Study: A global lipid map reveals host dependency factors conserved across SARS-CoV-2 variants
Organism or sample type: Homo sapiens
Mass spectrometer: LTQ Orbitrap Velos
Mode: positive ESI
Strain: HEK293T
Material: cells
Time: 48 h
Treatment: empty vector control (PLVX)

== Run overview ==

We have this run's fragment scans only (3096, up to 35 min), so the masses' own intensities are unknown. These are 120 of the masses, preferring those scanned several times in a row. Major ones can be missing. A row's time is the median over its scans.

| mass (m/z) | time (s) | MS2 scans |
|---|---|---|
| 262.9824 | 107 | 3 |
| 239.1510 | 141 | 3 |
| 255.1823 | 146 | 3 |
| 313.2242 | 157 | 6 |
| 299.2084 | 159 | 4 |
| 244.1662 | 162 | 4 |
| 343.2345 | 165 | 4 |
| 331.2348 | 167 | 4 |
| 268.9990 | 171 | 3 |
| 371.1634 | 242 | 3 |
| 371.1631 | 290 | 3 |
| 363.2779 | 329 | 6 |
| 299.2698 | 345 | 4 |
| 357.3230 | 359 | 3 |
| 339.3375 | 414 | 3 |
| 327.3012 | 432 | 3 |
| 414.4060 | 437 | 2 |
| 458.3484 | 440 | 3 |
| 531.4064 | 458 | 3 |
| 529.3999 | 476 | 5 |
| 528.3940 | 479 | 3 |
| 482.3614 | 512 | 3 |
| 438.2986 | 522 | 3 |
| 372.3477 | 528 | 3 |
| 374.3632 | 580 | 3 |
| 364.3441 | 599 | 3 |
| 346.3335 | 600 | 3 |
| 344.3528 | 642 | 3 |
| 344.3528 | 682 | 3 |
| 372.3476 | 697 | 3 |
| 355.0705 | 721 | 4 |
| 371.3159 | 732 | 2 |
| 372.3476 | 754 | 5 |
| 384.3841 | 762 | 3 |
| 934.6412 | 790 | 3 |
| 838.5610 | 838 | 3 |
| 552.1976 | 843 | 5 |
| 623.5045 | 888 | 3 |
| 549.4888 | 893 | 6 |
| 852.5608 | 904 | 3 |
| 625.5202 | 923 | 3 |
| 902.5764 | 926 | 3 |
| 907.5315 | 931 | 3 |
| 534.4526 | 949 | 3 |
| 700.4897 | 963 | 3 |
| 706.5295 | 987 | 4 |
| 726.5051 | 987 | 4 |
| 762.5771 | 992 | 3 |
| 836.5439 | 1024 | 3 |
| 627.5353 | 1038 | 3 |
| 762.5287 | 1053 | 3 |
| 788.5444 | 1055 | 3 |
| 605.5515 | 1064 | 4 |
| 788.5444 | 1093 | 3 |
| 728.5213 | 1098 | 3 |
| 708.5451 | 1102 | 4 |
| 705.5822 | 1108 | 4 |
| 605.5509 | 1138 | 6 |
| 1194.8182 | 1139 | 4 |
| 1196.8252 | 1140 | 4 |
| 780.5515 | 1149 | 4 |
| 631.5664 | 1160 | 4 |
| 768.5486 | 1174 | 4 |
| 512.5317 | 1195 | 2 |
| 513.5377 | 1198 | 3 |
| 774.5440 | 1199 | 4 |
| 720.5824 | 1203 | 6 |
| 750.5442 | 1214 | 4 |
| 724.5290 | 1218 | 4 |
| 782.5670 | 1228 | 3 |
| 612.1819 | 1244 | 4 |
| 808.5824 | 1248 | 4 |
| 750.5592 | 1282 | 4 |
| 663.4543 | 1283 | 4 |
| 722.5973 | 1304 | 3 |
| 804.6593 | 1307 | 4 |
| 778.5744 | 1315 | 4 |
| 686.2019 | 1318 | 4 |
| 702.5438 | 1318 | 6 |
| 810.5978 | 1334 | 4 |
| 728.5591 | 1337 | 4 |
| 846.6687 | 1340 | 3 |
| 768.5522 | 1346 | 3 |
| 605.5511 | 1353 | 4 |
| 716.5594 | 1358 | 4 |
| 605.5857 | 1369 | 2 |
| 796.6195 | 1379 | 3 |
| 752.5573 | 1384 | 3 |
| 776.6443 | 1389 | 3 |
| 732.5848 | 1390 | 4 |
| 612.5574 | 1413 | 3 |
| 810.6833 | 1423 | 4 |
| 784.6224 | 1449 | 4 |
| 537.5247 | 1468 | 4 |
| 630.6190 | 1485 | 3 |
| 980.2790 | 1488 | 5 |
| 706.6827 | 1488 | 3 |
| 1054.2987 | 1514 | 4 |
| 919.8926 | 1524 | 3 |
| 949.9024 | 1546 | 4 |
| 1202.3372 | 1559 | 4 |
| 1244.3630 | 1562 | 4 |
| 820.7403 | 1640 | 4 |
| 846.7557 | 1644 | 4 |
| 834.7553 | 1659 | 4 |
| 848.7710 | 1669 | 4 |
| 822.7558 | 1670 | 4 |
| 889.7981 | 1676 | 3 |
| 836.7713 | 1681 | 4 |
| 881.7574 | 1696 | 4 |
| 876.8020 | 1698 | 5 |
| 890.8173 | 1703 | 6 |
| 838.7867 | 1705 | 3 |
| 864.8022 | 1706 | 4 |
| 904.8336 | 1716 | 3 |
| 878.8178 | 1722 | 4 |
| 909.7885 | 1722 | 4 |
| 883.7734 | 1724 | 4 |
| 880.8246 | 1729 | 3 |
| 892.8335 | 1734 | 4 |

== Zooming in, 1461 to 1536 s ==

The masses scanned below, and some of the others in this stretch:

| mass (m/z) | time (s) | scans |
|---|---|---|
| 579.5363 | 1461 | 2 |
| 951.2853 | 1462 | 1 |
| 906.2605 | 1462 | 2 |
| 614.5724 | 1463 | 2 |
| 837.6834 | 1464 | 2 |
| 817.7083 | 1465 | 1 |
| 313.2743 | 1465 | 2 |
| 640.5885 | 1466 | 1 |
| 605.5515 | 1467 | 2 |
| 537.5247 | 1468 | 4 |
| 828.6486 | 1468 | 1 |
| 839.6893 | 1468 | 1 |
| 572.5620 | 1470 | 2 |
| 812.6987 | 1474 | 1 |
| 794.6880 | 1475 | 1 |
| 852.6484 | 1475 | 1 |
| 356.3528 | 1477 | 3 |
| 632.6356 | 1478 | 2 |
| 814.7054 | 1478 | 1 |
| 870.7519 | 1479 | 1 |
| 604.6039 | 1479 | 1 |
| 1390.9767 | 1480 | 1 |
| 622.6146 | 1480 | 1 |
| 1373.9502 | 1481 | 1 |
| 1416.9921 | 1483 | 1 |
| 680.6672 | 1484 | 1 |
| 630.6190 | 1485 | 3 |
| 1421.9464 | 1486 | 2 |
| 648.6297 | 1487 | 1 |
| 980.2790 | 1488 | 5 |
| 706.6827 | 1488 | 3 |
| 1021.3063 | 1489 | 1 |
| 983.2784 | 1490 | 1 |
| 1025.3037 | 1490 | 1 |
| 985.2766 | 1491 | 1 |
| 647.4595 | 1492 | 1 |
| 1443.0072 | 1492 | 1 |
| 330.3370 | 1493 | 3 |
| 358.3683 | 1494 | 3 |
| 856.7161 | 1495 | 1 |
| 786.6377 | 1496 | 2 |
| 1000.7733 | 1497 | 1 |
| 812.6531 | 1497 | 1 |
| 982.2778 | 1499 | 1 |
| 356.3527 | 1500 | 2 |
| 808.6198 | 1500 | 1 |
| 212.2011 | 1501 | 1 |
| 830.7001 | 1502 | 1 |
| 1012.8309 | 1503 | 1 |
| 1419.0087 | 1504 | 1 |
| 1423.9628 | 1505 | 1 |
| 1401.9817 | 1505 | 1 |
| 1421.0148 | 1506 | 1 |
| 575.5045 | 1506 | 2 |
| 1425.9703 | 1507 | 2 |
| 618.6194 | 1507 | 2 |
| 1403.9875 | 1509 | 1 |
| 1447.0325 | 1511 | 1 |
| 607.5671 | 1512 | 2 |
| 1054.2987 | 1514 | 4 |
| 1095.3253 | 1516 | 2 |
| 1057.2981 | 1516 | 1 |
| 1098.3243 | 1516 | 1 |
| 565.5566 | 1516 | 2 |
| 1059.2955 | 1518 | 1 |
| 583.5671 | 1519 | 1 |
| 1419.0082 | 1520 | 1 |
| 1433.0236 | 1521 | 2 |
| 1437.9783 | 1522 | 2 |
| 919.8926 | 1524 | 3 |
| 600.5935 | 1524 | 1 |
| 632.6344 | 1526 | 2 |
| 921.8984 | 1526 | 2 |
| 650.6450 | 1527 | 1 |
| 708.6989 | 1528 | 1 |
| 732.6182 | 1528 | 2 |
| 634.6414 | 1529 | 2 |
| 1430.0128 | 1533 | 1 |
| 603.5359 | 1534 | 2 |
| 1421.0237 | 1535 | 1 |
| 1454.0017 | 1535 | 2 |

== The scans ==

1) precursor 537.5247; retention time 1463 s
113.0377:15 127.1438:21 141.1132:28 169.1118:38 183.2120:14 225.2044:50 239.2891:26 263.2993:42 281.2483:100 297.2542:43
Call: Best ion formula, uncertain: C35H69O3+. Much of the strong signal is not assigned to this ion.

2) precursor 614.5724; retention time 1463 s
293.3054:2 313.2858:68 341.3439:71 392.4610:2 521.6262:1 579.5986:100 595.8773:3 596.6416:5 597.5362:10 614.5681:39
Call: Best ion formula, uncertain: C37H76NO5+. A better scan would help confirm this. Much of the strong signal is not assigned to this ion.

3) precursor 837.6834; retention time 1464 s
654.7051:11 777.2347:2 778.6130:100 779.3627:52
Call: Best ion formula, uncertain: C47H95N2NaO6P+.

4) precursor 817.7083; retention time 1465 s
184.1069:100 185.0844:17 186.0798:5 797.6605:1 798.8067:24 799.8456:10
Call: Best ion formula, uncertain: C47H96N2O6P+. What was isolated is the M+2 isotope of that ion.

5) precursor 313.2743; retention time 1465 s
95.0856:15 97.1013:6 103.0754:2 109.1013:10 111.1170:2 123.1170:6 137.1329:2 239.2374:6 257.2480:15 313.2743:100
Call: Ion formula C19H37O3+; adduct and structure open. Confidence 1.00. Class: Glycerolipids.
Peak assignments: 313.2743 precursor; 257.2480 C16H33O2+; 239.2374 C16H31O+; 137.1329 C10H17+; 123.1170 C9H15+; 111.1170 C8H15+; 109.1013 C8H13+; 103.0754 C5H11O2+; 97.1013 C7H13+; 95.0856 C7H11+

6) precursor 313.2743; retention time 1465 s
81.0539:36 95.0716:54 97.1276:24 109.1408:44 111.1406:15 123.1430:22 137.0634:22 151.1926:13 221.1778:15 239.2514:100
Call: Ion formula C19H37O3+; adduct and structure open. A better scan would help confirm this. Much of the strong signal is not assigned to this ion.

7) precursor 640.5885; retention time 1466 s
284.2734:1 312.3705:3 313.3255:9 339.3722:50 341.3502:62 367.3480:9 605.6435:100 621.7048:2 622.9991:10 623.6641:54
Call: Best ion formula, uncertain: C39H78NO5+. Much of the strong signal is not assigned to this ion.

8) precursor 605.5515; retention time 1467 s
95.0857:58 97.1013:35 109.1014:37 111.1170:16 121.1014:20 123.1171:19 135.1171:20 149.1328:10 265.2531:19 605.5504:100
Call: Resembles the [M+H-H2O]+ spectrum of DG 34:1 (m/z 577.5190); the precursor differs by +C2H4. That gives C39H73O4+. The link is tentative.
Peak assignments: 605.5504 precursor; 265.2531 C18H33O+; 149.1328 C11H17+; 135.1171 C10H15+; 123.1171 C9H15+; 121.1014 C9H13+; 111.1170 C8H15+; 109.1014 C8H13+; 97.1013 C7H13+; 95.0857 C7H11+

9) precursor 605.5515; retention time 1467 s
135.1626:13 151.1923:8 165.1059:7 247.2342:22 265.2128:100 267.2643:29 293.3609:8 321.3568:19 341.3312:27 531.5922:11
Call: Ion formula C39H73O4+; adduct and structure open. A better scan would help confirm this. Much of the strong signal is not assigned to this ion.

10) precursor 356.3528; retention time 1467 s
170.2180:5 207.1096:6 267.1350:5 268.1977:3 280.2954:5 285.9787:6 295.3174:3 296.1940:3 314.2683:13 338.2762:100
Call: Ion formula C22H46NO2+; adduct and structure open. Much of the strong signal is not assigned to this ion.

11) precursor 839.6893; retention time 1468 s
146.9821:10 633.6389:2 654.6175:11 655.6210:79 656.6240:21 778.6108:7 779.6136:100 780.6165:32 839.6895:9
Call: Best ion formula, uncertain: C47H95N2NaO6P+. What was isolated is the M+2 isotope of that ion.

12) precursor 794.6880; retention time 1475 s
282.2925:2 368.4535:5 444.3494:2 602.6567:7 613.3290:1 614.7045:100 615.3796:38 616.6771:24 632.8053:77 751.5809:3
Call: Best ion formula, uncertain: C48H92NO7+. A better scan would help confirm this. Much of the strong signal is not assigned to this ion.

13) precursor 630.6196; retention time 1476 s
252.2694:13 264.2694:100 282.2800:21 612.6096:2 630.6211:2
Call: Likely formula C42H81NO3 ([M+H-H2O]+, ion C42H80NO2+). Confidence 1.00. Class: Sphingolipids.
Peak assignments: 630.6211 precursor; 282.2800 C18H36NO+; 264.2694 C18H34N+; 252.2694 C17H34N+

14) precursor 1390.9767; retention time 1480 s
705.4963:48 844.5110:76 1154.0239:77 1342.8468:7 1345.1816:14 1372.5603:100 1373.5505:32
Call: Best ion formula, uncertain: C75H142NO17P2+. A better scan would help confirm this.

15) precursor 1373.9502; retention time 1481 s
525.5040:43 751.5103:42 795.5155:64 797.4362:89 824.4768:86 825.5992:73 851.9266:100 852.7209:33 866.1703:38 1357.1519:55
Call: Best ion formula, uncertain: C75H139O17P2+. Another ion of the same compound would help confirm this. Much of the strong signal is not assigned to this ion.

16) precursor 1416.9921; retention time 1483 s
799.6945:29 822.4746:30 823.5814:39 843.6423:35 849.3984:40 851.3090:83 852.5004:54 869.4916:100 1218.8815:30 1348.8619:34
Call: Best ion formula, uncertain: C77H144NO17P2+. Much of the strong signal is not assigned to this ion.

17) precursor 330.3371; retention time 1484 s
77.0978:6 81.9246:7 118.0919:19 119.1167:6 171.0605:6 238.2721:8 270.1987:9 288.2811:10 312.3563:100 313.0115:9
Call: Best ion formula, uncertain: C20H44NO2+. Much of the strong signal is not assigned to this ion.

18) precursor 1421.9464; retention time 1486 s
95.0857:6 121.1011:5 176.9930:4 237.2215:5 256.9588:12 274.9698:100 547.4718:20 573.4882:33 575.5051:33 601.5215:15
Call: Tentatively the lipid CL 68:5 (C77H140O17P2, [M+Na]+). Another ion of the same compound would help confirm this. Confidence 0.54.
Peak assignments: 274.9698 C3H10NaO9P2+; 256.9588 C3H8NaO8P2+; 237.2215 C16H29O+; 121.1011 C9H13+; 95.0857 C7H11+

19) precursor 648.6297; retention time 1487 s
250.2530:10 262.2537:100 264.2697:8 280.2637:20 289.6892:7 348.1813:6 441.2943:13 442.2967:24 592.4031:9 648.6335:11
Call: Lipid Cer 42:2;O2 (C42H81NO3, [M+H]+); chains and positions are not fixed. Confidence 1.00.
Peak assignments: 648.6335 precursor; 280.2637 C18H34NO+; 264.2697 C18H34N+; 262.2537 C18H32N+; 250.2530 C17H32N+

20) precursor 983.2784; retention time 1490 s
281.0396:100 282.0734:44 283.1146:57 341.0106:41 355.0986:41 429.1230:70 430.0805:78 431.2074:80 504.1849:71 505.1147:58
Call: Reads as siloxane background ion. A better scan would help confirm this. Confidence 0.93.

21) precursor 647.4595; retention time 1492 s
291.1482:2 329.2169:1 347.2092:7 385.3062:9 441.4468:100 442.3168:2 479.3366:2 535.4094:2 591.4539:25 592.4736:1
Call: [M+H]+ of C42H63O3P, probably Irgafos 168, CC(C)(C)c1ccc(OP(Oc2ccc(C(C)(C)C)cc2C(C)(C)C)Oc2ccc(C(C)(C)C)cc2C(C)(C)C)c(C(C)(C)C)c1. A better scan would help confirm this. Confidence 0.72.
Ranked candidates for C42H63O3P [M+H]+: Irgafos 168, CC(C)(C)c1ccc(OP(Oc2ccc(C(C)(C)C)cc2C(C)(C)C)Oc2ccc(C(C)(C)C)cc2C(C)(C)C)c(C(C)(C)C)c1: 72%; not listed: 28%
Peak assignments: 441.4468 C32H57+

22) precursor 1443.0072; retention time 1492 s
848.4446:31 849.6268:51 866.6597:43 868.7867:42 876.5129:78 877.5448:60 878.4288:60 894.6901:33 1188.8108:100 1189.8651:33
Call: Best ion formula, uncertain: C79H146NO17P2+. Much of the strong signal is not assigned to this ion.

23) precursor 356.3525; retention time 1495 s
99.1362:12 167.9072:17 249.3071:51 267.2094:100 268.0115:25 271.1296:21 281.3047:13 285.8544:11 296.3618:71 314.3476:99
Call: Ion formula C22H46NO2+; adduct and structure open. Much of the strong signal is not assigned to this ion.

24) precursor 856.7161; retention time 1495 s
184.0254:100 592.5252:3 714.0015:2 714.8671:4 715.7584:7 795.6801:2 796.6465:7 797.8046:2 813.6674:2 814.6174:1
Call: Best ion formula, uncertain: C50H99NO7P+. A better scan would help confirm this.

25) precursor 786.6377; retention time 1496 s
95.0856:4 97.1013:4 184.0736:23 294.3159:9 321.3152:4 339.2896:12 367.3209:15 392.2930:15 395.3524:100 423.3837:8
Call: Tentatively the lipid PE O-40:2 (C45H88NO7P, [M+H]+). Confidence 0.62.
Peak assignments: 423.3837 C27H51O3+; 395.3524 C25H47O3+; 392.2930 C20H43NO4P+; 367.3209 C23H43O3+; 339.2896 C21H39O3+; 294.3159 C20H40N+; 184.0736 C5H15NO4P+; 97.1013 C7H13+; 95.0856 C7H11+

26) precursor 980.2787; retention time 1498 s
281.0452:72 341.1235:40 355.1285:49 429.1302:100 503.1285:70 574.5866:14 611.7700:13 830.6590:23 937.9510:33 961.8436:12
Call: Reads as siloxane background ion. A better scan would help confirm this. Confidence 0.93.

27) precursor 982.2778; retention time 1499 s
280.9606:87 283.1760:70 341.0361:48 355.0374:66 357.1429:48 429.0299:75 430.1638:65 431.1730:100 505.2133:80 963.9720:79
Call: Reads as siloxane background ion. A better scan would help confirm this. Confidence 0.93.

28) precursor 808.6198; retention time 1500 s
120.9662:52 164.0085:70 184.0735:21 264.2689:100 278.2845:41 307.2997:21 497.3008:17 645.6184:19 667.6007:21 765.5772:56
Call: Appears at about the same time as scan 25, and the two masses fit one molecule, C45H88NO7P, as [M+H]+ there and [M+Na]+ here. Going by this scan only: Best ion formula, uncertain: C47H87NO7P+. A better scan would help confirm this. Confidence 0.77.
Peak assignments: 645.6184 C43H81O3+; 307.2997 C21H39O+; 278.2845 C19H36N+; 264.2689 C18H34N+; 184.0735 C5H15NO4P+

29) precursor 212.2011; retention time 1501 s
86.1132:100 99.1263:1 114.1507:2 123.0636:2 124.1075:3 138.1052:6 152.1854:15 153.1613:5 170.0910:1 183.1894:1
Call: Best ion formula, uncertain: C13H26NO+. Much of the strong signal is not assigned to this ion.

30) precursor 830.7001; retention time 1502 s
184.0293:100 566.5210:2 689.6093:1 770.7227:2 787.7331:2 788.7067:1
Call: Best ion formula, uncertain: C48H97NO7P+. A better scan would help confirm this. Confidence 0.85.
Peak assignments: 184.0293 C8H9O3P+•

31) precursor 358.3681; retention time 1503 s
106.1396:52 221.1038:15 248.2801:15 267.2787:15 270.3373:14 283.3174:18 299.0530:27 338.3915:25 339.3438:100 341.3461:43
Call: Best ion formula, uncertain: C22H48NO2+.

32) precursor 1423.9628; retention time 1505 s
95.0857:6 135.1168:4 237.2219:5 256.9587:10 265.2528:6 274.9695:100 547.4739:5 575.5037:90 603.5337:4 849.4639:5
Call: Tentatively the lipid CL 68:4 (C77H142O17P2, [M+Na]+). Confidence 0.53.
Peak assignments: 274.9695 C3H10NaO9P2+; 265.2528 C18H33O+; 256.9587 C3H8NaO8P2+; 237.2219 C16H29O+; 135.1168 C10H15+; 95.0857 C7H11+

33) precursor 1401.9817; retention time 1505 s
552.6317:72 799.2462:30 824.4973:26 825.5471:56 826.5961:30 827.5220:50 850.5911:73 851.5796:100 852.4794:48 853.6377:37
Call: Elutes with scan 32, and the two masses fit one molecule, C77H142O17P2, as [M+Na]+ there and [M+H]+ here. That would make the ion C77H143O17P2+.

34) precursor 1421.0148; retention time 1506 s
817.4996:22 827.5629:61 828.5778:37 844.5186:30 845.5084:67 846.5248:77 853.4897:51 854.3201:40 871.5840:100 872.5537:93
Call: Best ion formula, uncertain: C77H146NO17P2+. What was isolated is the M+2 isotope of that ion.

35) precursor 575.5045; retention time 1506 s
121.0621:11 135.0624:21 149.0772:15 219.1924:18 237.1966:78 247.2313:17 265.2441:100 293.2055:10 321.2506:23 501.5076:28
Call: Best ion formula, uncertain: C37H67O4+. A better scan would help confirm this. Much of the strong signal is not assigned to this ion.

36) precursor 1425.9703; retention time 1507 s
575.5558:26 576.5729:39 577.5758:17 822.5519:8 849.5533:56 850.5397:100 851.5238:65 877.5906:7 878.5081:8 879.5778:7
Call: Best ion formula, uncertain: C77H142NaO17P2+. What was isolated is the M+2 isotope of that ion.

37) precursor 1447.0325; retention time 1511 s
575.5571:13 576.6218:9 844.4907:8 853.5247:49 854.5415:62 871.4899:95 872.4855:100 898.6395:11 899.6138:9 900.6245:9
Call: Best ion formula, uncertain: C79H148NO17P2+. What was isolated is the M+2 isotope of that ion.

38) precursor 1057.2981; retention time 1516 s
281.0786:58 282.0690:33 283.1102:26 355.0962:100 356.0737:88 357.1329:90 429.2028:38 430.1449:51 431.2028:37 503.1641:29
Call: Reads as siloxane background ion. A better scan would help confirm this. Confidence 0.93.

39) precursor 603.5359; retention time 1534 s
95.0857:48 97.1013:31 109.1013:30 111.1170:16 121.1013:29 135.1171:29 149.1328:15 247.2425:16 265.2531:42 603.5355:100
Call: Ion formula C39H71O4+; adduct and structure open. Confidence 1.00. Class: Glycerolipids.
Peak assignments: 603.5355 precursor; 265.2531 C18H33O+; 247.2425 C18H31+; 149.1328 C11H17+; 135.1171 C10H15+; 121.1013 C9H13+; 111.1170 C8H15+; 109.1013 C8H13+; 97.1013 C7H13+; 95.0857 C7H11+

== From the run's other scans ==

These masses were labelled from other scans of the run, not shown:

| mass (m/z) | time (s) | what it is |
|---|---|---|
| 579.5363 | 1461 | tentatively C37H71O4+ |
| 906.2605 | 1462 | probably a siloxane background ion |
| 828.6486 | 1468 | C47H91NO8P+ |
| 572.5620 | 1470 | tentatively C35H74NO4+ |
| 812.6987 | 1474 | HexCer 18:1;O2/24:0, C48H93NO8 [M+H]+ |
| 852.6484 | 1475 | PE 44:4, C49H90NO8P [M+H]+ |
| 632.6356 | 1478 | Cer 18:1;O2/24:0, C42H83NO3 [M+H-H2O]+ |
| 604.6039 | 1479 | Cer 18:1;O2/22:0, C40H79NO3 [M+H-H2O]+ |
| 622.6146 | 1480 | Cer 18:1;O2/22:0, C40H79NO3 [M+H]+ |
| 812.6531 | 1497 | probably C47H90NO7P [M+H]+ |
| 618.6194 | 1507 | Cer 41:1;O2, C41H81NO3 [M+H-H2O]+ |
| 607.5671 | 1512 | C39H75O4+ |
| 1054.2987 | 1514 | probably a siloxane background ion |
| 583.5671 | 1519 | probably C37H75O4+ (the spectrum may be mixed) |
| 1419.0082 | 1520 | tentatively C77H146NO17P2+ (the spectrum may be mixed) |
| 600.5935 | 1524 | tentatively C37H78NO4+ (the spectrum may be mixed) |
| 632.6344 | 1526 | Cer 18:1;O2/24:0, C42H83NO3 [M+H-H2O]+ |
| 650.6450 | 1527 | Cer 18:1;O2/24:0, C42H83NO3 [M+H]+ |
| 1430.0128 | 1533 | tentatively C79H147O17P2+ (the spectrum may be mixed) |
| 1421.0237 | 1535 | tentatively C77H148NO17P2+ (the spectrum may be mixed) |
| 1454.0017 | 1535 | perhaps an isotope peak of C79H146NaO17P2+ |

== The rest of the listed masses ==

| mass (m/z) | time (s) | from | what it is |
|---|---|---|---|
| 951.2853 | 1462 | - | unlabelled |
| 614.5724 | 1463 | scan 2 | tentatively C37H76NO5+ (the spectrum may be mixed) |
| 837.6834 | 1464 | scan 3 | tentatively C47H95N2NaO6P+ |
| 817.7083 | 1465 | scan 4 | perhaps an isotope peak of C47H96N2O6P+ |
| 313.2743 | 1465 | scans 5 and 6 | C19H37O3+ |
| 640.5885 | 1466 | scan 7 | tentatively C39H78NO5+ (the spectrum may be mixed) |
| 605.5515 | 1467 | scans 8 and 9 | C39H73O4+ |
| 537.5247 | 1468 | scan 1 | tentatively C35H69O3+ (the spectrum may be mixed) |
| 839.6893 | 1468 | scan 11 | perhaps an isotope peak of C47H95N2NaO6P+ |
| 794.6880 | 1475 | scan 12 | tentatively C48H92NO7+ (the spectrum may be mixed) |
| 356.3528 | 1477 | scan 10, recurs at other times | probably C22H46NO2+ (the spectrum may be mixed) (perhaps background, or a peak's tail) |
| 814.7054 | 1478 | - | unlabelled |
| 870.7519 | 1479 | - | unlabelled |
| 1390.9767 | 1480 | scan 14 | tentatively C75H142NO17P2+ |
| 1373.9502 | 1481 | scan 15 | tentatively C75H139O17P2+ (the spectrum may be mixed) |
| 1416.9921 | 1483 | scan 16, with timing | probably [M+NH4]+ of the molecule that gives 1421.9464 (tentatively CL 68:5) |
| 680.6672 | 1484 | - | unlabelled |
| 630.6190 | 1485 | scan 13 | probably C42H81NO3 [M+H-H2O]+ |
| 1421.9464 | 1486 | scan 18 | tentatively CL 68:5, C77H140O17P2 [M+Na]+ |
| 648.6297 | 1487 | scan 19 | Cer 42:2;O2, C42H81NO3 [M+H]+ |
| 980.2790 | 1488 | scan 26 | probably a siloxane background ion |
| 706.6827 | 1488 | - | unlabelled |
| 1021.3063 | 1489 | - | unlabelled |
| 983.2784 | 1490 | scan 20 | probably a siloxane background ion |
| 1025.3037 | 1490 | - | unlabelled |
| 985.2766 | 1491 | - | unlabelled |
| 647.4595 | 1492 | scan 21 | likely Irgafos 168, C42H63O3P [M+H]+, usually a lab contaminant |
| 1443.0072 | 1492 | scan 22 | tentatively C79H146NO17P2+ (the spectrum may be mixed) |
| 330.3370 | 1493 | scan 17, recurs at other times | tentatively C20H44NO2+ (the spectrum may be mixed) (perhaps background, or a peak's tail) |
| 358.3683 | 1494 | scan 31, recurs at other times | tentatively C22H48NO2+ (perhaps background, or a peak's tail) |
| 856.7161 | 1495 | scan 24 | tentatively C50H99NO7P+ |
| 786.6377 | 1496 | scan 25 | tentatively PE O-40:2, C45H88NO7P [M+H]+ |
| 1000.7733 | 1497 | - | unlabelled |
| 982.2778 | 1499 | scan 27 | probably a siloxane background ion |
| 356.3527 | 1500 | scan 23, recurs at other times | probably C22H46NO2+ (the spectrum may be mixed) (perhaps background, or a peak's tail) |
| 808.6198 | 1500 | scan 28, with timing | tentatively C47H87NO7P+, though it may just be [M+Na]+ of the molecule that gives 786.6377 (tentatively PE O-40:2) |
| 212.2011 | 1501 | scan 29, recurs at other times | tentatively C13H26NO+ (the spectrum may be mixed) (perhaps background, or a peak's tail) |
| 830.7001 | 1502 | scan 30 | tentatively C48H97NO7P+ |
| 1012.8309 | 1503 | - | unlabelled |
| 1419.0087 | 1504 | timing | probably [M+NH4]+ of the molecule that gives 1423.9628 (tentatively CL 68:4) |
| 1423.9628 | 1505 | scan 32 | tentatively CL 68:4, C77H142O17P2 [M+Na]+ |
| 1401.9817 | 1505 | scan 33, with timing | probably [M+H]+ of the molecule that gives 1423.9628 (tentatively CL 68:4) |
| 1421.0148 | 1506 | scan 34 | perhaps an isotope peak of C77H146NO17P2+ |
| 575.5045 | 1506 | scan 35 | tentatively C37H67O4+ (the spectrum may be mixed) |
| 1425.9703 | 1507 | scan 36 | perhaps an isotope peak of C77H142NaO17P2+ |
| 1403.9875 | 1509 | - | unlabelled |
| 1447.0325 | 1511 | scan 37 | perhaps an isotope peak of C79H148NO17P2+ |
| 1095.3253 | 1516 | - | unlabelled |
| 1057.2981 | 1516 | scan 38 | probably a siloxane background ion |
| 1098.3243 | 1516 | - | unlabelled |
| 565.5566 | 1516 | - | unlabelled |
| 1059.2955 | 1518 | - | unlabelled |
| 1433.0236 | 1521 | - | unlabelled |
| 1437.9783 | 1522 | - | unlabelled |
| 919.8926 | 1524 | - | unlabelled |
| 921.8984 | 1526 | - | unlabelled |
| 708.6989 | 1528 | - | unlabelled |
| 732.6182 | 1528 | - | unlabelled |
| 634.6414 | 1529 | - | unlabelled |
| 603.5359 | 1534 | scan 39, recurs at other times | C39H71O4+ (perhaps background, or a peak's tail) |

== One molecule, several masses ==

- At 1486 s, 2 masses probably come from one molecule, tentatively CL 68:5 (C77H140O17P2): 1421.9464 [M+Na]+ and 1416.9921 [M+NH4]+.
- At 1505 s, 3 masses probably come from one molecule, tentatively CL 68:4 (C77H142O17P2): 1423.9628 [M+Na]+, 1401.9817 [M+H]+ and 1419.0087 [M+NH4]+.